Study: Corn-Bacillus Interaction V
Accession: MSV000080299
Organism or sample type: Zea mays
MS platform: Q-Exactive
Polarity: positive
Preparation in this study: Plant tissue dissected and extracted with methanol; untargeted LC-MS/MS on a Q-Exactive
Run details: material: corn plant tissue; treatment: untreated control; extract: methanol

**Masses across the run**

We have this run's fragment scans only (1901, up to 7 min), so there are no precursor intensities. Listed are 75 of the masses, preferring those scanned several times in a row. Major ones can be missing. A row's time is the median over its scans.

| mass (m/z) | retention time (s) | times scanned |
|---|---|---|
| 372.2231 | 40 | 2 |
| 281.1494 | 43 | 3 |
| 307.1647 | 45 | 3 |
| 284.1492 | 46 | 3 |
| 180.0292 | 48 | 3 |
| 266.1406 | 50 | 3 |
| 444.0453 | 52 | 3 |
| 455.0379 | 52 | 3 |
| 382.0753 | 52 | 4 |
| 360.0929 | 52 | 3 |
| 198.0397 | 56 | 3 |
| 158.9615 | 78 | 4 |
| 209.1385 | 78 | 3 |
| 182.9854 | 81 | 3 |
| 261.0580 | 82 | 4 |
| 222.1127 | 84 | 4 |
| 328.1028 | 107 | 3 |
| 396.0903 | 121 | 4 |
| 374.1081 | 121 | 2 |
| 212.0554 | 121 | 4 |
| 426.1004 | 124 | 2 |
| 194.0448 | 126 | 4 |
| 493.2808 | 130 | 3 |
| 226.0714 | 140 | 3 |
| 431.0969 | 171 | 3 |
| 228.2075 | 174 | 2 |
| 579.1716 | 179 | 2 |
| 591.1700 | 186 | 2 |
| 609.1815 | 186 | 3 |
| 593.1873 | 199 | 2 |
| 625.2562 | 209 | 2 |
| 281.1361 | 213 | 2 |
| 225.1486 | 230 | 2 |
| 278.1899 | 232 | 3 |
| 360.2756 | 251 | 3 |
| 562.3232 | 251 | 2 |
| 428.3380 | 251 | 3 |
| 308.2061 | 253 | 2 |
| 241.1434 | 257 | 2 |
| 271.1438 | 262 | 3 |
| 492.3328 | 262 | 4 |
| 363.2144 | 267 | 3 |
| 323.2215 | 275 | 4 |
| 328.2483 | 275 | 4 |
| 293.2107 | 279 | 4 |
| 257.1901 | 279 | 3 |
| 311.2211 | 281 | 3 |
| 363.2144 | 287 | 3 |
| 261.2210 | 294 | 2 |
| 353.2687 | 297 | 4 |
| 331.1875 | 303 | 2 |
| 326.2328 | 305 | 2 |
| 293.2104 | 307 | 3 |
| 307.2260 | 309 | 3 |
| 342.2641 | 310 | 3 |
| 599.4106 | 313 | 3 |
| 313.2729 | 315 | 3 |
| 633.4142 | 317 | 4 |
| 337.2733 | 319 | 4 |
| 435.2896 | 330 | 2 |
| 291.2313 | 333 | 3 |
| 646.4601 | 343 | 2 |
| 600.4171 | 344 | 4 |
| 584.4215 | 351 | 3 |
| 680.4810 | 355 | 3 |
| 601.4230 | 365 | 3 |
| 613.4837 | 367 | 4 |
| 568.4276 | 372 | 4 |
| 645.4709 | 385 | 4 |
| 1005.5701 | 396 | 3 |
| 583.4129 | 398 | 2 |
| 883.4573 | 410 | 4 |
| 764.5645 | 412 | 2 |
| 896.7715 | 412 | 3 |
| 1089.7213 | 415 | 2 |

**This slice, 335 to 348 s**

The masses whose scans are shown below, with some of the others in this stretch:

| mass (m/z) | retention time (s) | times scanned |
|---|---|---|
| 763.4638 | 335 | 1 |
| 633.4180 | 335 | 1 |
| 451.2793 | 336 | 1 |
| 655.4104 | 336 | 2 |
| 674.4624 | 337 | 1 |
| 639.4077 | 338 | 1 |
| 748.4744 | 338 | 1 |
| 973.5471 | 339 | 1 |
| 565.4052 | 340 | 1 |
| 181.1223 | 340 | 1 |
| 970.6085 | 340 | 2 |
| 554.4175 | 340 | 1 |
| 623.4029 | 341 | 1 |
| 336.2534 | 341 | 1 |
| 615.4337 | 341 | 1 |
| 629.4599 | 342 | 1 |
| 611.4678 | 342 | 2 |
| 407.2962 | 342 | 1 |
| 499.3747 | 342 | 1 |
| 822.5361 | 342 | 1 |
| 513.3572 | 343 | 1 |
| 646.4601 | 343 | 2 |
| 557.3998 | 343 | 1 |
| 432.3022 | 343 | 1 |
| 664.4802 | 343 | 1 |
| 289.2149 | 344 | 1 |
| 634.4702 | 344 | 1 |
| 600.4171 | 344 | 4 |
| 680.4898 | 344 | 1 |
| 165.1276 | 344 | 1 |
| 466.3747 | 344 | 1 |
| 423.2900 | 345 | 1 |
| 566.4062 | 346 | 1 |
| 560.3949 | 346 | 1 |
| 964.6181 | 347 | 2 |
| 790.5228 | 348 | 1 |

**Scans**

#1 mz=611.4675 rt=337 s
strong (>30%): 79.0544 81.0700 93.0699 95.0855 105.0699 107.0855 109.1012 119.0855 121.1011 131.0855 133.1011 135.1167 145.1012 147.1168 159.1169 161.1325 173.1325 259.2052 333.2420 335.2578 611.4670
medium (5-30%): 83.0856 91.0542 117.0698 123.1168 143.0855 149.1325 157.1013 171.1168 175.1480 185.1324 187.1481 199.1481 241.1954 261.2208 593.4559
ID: The ion is C39H63O5+.
Peak formulas, by exact mass: m/z 611.4670 C39H63O5+ precursor; m/z 593.4559 C39H61O4+ (loss of H2O); m/z 335.2578 C21H35O3+; m/z 333.2420 C21H33O3+; m/z 261.2208 C18H29O+; m/z 259.2052 C18H27O+; m/z 241.1954 C18H25+; m/z 199.1481 C15H19+; m/z 187.1481 C14H19+; m/z 185.1324 C14H17+; m/z 175.1480 C13H19+; m/z 173.1325 C13H17+; m/z 171.1168 C13H15+; m/z 161.1325 C12H17+; m/z 159.1169 C12H15+; m/z 157.1013 C12H13+; m/z 149.1325 C11H17+; m/z 147.1168 C11H15+; m/z 145.1012 C11H13+; m/z 143.0855 C11H11+; m/z 135.1167 C10H15+; m/z 133.1011 C10H13+; m/z 131.0855 C10H11+; m/z 123.1168 C9H15+; m/z 119.0855 C9H11+; m/z 117.0698 C9H9+; m/z 109.1012 C8H13+; m/z 107.0855 C8H11+; m/z 105.0699 C8H9+; m/z 95.0855 C7H11+; m/z 93.0699 C7H9+; m/z 91.0542 C7H7+; m/z 83.0856 C6H11+; m/z 81.0700 C6H9+; m/z 79.0544 C6H7+

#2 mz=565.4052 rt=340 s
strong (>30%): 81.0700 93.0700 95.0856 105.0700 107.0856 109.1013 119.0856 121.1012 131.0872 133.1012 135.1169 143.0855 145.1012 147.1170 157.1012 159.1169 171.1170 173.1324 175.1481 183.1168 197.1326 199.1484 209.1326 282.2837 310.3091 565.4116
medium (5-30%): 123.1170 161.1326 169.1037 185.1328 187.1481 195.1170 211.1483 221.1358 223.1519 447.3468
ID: [M+H]+ of C40H52O2; a weak lead is CC(C#CC1=C(C)CC(O)CC1(C)C)=CC=CC(C)=CC=CC=C(C)C=CC=C(C)C#CC1C(C)=CC(O)CC1(C)C or something close to it. Class: Prenol lipids.
Structure candidates, most likely first: violaxanthin, CC(C=CC=C(C)C=CC12OC1(C)CC(O)CC2(C)C)=CC=CC=C(C)C=CC=C(C)C=CC12OC1(C)CC(O)CC2(C)C as [M+H-2H2O]+ 5%; CC(C#CC1=C(C)CC(O)CC1(C)C)=CC=CC(C)=CC=CC=C(C)C=CC=C(C)C#CC1C(C)=CC(O)CC1(C)C as [M+H]+ 5%; something else 90%
Peak formulas, by exact mass: m/z 211.1483 C16H19+; m/z 209.1326 C16H17+; m/z 199.1484 C15H19+; m/z 197.1326 C15H17+; m/z 195.1170 C15H15+; m/z 187.1481 C14H19+; m/z 185.1328 C14H17+; m/z 183.1168 C14H15+; m/z 175.1481 C13H19+; m/z 173.1324 C13H17+; m/z 171.1170 C13H15+; m/z 161.1326 C12H17+; m/z 159.1169 C12H15+; m/z 157.1012 C12H13+; m/z 147.1170 C11H15+; m/z 145.1012 C11H13+; m/z 143.0855 C11H11+; m/z 135.1169 C10H15+; m/z 133.1012 C10H13+; m/z 123.1170 C9H15+; m/z 119.0856 C9H11+; m/z 109.1013 C8H13+; m/z 107.0856 C8H11+; m/z 105.0700 C8H9+; m/z 95.0856 C7H11+; m/z 93.0700 C7H9+; m/z 81.0700 C6H9+

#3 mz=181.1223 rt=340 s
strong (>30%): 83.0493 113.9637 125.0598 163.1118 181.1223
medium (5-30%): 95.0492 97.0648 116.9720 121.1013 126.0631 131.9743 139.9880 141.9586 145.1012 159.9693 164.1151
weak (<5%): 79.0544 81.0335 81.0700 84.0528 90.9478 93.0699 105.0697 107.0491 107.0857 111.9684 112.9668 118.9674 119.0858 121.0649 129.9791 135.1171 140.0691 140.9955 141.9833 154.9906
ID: C11H17O2+; most likely C11H16O2 as [M+H]+. No structure assigned.
Peak formulas, by exact mass: m/z 181.1223 C11H17O2+ precursor; m/z 163.1118 C11H15O+ (loss of H2O); m/z 145.1012 C11H13+ (loss of 2 H2O); m/z 125.0598 C7H9O2+ (loss of C4H8); m/z 107.0857 C8H11+ (loss of C3H6O2); m/z 97.0648 C6H9O+ (loss of C5H8O); m/z 95.0492 C6H7O+ (loss of C5H10O); m/z 83.0493 C5H7O+ (loss of C6H10O)

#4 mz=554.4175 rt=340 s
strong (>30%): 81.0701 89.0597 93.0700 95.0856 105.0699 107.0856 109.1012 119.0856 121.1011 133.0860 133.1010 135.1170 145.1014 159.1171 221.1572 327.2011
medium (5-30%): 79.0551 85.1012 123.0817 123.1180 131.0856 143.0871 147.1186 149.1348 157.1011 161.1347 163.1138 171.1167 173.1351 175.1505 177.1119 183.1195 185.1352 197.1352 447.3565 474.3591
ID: Tentative composition C35H56NO4+. A better scan would help confirm this.
Peak formulas, by exact mass: m/z 474.3591 C29H48NO4+ (loss of C6H8); m/z 171.1167 C13H15+; m/z 159.1171 C12H15+; m/z 157.1011 C12H13+; m/z 145.1014 C11H13+; m/z 135.1170 C10H15+; m/z 133.1010 C10H13+; m/z 131.0856 C10H11+; m/z 119.0856 C9H11+; m/z 109.1012 C8H13+; m/z 107.0856 C8H11+; m/z 105.0699 C8H9+; m/z 95.0856 C7H11+; m/z 93.0700 C7H9+; m/z 85.1012 C6H13+; m/z 81.0701 C6H9+; m/z 79.0551 C6H7+

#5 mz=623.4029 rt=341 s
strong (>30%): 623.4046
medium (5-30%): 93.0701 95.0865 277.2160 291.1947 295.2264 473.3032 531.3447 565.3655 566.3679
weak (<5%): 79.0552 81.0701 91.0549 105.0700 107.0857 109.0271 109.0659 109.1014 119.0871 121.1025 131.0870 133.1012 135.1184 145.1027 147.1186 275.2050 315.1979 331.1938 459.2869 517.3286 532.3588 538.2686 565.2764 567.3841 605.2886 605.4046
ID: Fragments with one fitting formula: 133.1012 C10H13+, 109.1014 C8H13+, 107.0857 C8H11+, 105.0700 C8H9+, 95.0865 C7H11+, 93.0701 C7H9+, 91.0549 C7H7+, 81.0701 C6H9+, 79.0552 C6H7+.

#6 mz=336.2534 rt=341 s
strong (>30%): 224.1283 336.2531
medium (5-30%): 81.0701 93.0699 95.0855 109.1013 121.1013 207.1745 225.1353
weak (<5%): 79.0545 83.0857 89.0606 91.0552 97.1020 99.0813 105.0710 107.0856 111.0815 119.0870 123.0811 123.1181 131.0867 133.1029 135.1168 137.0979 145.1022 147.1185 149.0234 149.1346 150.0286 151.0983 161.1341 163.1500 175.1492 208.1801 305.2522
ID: Tentative composition C20H34NO3+.
Peak formulas, by exact mass: m/z 336.2531 C20H34NO3+ precursor; m/z 225.1353 C12H19NO3+•; m/z 224.1283 C12H18NO3+ (loss of C8H16); m/z 207.1745 C14H23O+ (loss of C6H11NO2); m/z 149.0234 C8H5O3+; m/z 135.1168 C10H15+; m/z 109.1013 C8H13+; m/z 107.0856 C8H11+; m/z 95.0855 C7H11+; m/z 93.0699 C7H9+; m/z 91.0552 C7H7+; m/z 83.0857 C6H11+; m/z 81.0701 C6H9+; m/z 79.0545 C6H7+

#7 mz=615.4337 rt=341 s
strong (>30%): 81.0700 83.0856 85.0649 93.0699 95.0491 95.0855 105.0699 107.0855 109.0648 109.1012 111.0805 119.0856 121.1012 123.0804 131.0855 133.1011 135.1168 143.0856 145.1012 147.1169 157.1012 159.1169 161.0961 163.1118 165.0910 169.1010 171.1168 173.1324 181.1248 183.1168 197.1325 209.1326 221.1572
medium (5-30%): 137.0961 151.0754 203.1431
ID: Fragments with one fitting formula: 173.1324 C13H17+, 171.1168 C13H15+, 169.1010 C13H13+, 159.1169 C12H15+, 157.1012 C12H13+, 147.1169 C11H15+, 145.1012 C11H13+, 143.0856 C11H11+, 135.1168 C10H15+, 133.1011 C10H13+, 131.0855 C10H11+, 119.0856 C9H11+, 109.1012 C8H13+, 107.0855 C8H11+, 105.0699 C8H9+, 95.0855 C7H11+, 93.0699 C7H9+, 83.0856 C6H11+, 81.0700 C6H9+.

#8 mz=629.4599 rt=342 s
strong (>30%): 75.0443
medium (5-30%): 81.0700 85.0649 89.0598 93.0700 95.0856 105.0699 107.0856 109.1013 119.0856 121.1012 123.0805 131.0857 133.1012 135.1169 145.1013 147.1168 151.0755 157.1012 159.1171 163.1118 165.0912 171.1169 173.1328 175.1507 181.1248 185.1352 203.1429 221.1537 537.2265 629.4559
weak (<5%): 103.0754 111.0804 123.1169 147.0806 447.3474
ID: Fragments with one fitting formula: 173.1328 C13H17+, 171.1169 C13H15+, 159.1171 C12H15+, 157.1012 C12H13+, 147.1168 C11H15+, 145.1013 C11H13+, 135.1169 C10H15+, 133.1012 C10H13+, 131.0857 C10H11+, 119.0856 C9H11+, 109.1013 C8H13+, 107.0856 C8H11+, 105.0699 C8H9+, 95.0856 C7H11+, 93.0700 C7H9+, 89.0598 C4H9O2+, 81.0700 C6H9+, 75.0443 C3H7O2+. Candidate ion formulas, none certain: C35H65O9+, score 0.31.

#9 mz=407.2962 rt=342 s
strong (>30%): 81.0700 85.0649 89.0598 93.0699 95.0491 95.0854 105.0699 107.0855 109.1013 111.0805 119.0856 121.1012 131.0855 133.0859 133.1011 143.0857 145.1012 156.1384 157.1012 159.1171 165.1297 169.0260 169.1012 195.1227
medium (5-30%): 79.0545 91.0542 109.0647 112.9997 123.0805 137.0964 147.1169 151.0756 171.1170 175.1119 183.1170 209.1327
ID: Tentative composition C28H39O2+. A better scan would help confirm this.
Peak formulas, by exact mass: m/z 209.1327 C16H17+ (loss of C12H22O2); m/z 183.1170 C14H15+; m/z 175.1119 C12H15O+; m/z 171.1170 C13H15+; m/z 169.1012 C13H13+; m/z 159.1171 C12H15+; m/z 157.1012 C12H13+; m/z 151.0756 C9H11O2+; m/z 147.1169 C11H15+; m/z 145.1012 C11H13+; m/z 143.0857 C11H11+; m/z 137.0964 C9H13O+; m/z 133.1011 C10H13+; m/z 131.0855 C10H11+; m/z 123.0805 C8H11O+; m/z 119.0856 C9H11+; m/z 111.0805 C7H11O+; m/z 109.1013 C8H13+; m/z 109.0647 C7H9O+; m/z 107.0855 C8H11+; m/z 105.0699 C8H9+; m/z 95.0854 C7H11+; m/z 95.0491 C6H7O+; m/z 93.0699 C7H9+; m/z 91.0542 C7H7+; m/z 85.0649 C5H9O+; m/z 81.0700 C6H9+; m/z 79.0545 C6H7+

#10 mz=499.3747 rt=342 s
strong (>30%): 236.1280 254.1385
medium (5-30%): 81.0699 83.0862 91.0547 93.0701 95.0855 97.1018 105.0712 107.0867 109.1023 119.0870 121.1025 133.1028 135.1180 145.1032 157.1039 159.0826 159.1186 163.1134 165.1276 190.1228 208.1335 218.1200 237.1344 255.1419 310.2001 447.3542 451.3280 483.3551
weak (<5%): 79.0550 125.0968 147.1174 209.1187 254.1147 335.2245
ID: Tentative composition C27H51N2O6+. Another ion of the same compound would help confirm this.
Peak formulas, by exact mass: m/z 451.3280 C26H45NO5+•; m/z 310.2001 C17H28NO4+ (loss of C10H23NO2); m/z 254.1385 C13H20NO4+; m/z 237.1344 C10H21O6+; m/z 236.1280 C13H18NO3+; m/z 208.1335 C12H18NO2+; m/z 190.1228 C12H16NO+; m/z 165.1276 C11H17O+; m/z 97.1018 C7H13+; m/z 95.0855 C7H11+; m/z 93.0701 C7H9+; m/z 91.0547 C7H7+; m/z 83.0862 C6H11+; m/z 81.0699 C6H9+; m/z 79.0550 C6H7+

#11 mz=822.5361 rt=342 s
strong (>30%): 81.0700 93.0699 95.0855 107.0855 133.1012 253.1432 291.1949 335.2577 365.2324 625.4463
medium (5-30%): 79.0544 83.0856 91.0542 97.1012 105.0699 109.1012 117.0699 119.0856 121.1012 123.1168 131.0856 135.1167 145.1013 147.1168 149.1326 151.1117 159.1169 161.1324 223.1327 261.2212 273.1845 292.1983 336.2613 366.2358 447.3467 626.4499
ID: Tentative composition C45H76NO12+.
Peak formulas, by exact mass: m/z 626.4499 C31H64NO11+ (loss of C14H12O); m/z 625.4463 C39H61O6+ (loss of C6H15NO6); m/z 447.3467 C28H47O4+; m/z 365.2324 C21H33O5+; m/z 335.2577 C21H35O3+; m/z 291.1949 C18H27O3+; m/z 273.1845 C18H25O2+; m/z 261.2212 C18H29O+; m/z 253.1432 C14H21O4+; m/z 223.1327 C13H19O3+; m/z 161.1324 C12H17+; m/z 159.1169 C12H15+; m/z 151.1117 C10H15O+; m/z 149.1326 C11H17+; m/z 147.1168 C11H15+; m/z 145.1013 C11H13+; m/z 135.1167 C10H15+; m/z 133.1012 C10H13+; m/z 131.0856 C10H11+; m/z 123.1168 C9H15+; m/z 119.0856 C9H11+; m/z 117.0699 C9H9+; m/z 109.1012 C8H13+; m/z 107.0855 C8H11+; m/z 105.0699 C8H9+; m/z 97.1012 C7H13+; m/z 95.0855 C7H11+; m/z 93.0699 C7H9+; m/z 91.0542 C7H7+; m/z 83.0856 C6H11+; m/z 81.0700 C6H9+; m/z 79.0544 C6H7+

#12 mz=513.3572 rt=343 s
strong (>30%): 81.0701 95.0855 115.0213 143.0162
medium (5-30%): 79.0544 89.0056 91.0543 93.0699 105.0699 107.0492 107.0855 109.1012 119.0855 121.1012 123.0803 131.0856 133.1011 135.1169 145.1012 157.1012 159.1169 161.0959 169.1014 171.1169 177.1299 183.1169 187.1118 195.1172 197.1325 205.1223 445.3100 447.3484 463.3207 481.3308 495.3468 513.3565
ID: The ion is C32H49O5+.
Peak formulas, by exact mass: m/z 513.3565 C32H49O5+ precursor; m/z 495.3468 C32H47O4+ (loss of H2O); m/z 481.3308 C31H45O4+ (loss of CH4O); m/z 463.3207 C31H43O3+; m/z 447.3484 C28H47O4+ (loss of C4H2O); m/z 445.3100 C31H41O2+; m/z 205.1223 C13H17O2+; m/z 197.1325 C15H17+; m/z 195.1172 C15H15+; m/z 187.1118 C13H15O+; m/z 183.1169 C14H15+; m/z 171.1169 C13H15+; m/z 169.1014 C13H13+; m/z 161.0959 C11H13O+; m/z 159.1169 C12H15+; m/z 157.1012 C12H13+; m/z 145.1012 C11H13+; m/z 135.1169 C10H15+; m/z 133.1011 C10H13+; m/z 131.0856 C10H11+; m/z 123.0803 C8H11O+; m/z 119.0855 C9H11+; m/z 109.1012 C8H13+; m/z 107.0855 C8H11+; m/z 107.0492 C7H7O+; m/z 105.0699 C8H9+; m/z 95.0855 C7H11+; m/z 93.0699 C7H9+; m/z 91.0543 C7H7+; m/z 81.0701 C6H9+; m/z 79.0544 C6H7+

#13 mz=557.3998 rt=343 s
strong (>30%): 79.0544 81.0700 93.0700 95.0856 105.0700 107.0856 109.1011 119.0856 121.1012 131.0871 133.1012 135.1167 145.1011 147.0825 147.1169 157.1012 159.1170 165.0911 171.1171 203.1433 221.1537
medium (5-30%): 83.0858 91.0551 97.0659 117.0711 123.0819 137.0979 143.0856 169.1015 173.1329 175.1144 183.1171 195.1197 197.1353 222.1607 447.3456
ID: Ion C38H53O3+; neutral C38H52O3, RDBE 13; structure open.
Peak formulas, by exact mass: m/z 222.1607 C14H22O2+•; m/z 221.1537 C14H21O2+; m/z 203.1433 C14H19O+; m/z 183.1171 C14H15+; m/z 173.1329 C13H17+; m/z 171.1171 C13H15+; m/z 169.1015 C13H13+; m/z 165.0911 C10H13O2+; m/z 159.1170 C12H15+; m/z 157.1012 C12H13+; m/z 147.1169 C11H15+; m/z 145.1011 C11H13+; m/z 143.0856 C11H11+; m/z 135.1167 C10H15+; m/z 133.1012 C10H13+; m/z 119.0856 C9H11+; m/z 109.1011 C8H13+; m/z 107.0856 C8H11+; m/z 105.0700 C8H9+; m/z 95.0856 C7H11+; m/z 93.0700 C7H9+; m/z 91.0551 C7H7+; m/z 83.0858 C6H11+; m/z 81.0700 C6H9+; m/z 79.0544 C6H7+

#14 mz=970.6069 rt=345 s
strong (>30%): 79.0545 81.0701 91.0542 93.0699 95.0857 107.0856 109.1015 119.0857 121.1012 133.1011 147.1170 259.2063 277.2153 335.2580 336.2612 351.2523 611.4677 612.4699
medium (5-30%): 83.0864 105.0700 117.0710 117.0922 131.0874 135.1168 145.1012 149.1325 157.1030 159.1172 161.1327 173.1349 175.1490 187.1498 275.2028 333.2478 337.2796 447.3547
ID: Fragments with one fitting formula: 161.1327 C12H17+, 159.1172 C12H15+, 149.1325 C11H17+, 147.1170 C11H15+, 145.1012 C11H13+, 135.1168 C10H15+, 133.1011 C10H13+, 119.0857 C9H11+, 109.1015 C8H13+, 107.0856 C8H11+, 105.0700 C8H9+, 95.0857 C7H11+, 93.0699 C7H9+, 91.0542 C7H7+, 83.0864 C6H11+, 81.0701 C6H9+, 79.0545 C6H7+.

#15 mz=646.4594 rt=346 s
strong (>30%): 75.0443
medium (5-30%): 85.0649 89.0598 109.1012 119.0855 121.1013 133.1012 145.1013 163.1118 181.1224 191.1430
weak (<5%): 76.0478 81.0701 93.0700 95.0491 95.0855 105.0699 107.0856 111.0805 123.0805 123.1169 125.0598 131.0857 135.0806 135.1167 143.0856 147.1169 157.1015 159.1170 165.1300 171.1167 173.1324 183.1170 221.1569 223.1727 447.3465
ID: Fragments with one fitting formula: 145.1013 C11H13+, 133.1012 C10H13+, 119.0855 C9H11+, 109.1012 C8H13+, 89.0598 C4H9O2+, 75.0443 C3H7O2+. Candidate ion formulas, none certain: C38H65NO5P+, score 0.13.

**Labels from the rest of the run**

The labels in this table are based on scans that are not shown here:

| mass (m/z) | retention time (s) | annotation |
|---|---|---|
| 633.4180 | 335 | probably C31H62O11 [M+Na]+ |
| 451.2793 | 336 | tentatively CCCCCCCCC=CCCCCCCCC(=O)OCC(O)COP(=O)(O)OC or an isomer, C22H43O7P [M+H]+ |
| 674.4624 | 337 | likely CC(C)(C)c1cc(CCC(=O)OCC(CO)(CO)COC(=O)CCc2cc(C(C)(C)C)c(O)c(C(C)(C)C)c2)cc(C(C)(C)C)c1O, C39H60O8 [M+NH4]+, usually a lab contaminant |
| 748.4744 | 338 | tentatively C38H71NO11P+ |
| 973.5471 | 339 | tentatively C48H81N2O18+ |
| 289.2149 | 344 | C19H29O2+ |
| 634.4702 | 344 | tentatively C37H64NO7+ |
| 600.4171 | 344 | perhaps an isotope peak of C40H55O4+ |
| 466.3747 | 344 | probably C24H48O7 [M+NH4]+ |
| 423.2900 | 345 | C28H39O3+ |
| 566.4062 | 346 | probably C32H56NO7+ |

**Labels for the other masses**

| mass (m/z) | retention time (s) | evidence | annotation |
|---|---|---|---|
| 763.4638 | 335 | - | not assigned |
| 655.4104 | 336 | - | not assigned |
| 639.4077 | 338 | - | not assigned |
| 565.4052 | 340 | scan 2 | tentatively CC(C#CC1=C(C)CC(O)CC1(C)C)=CC=CC(C)=CC=CC=C(C)C=CC=C(C)C#CC1C(C)=CC(O)CC1(C)C or an isomer, C40H52O2 [M+H]+ |
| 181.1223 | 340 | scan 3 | probably C11H16O2 [M+H]+ |
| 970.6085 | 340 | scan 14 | not assigned |
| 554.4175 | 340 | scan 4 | tentatively C35H56NO4+ |
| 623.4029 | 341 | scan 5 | not assigned |
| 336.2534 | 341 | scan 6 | tentatively C20H34NO3+ |
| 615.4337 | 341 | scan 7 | not assigned |
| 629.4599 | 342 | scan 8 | not assigned |
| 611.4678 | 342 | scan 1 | C39H63O5+ |
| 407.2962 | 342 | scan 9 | tentatively C28H39O2+ |
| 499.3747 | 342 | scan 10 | tentatively C27H51N2O6+ |
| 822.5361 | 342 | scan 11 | tentatively C45H76NO12+ |
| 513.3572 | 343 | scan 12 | C32H49O5+ |
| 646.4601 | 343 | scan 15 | not assigned |
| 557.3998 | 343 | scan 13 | C38H53O3+ |
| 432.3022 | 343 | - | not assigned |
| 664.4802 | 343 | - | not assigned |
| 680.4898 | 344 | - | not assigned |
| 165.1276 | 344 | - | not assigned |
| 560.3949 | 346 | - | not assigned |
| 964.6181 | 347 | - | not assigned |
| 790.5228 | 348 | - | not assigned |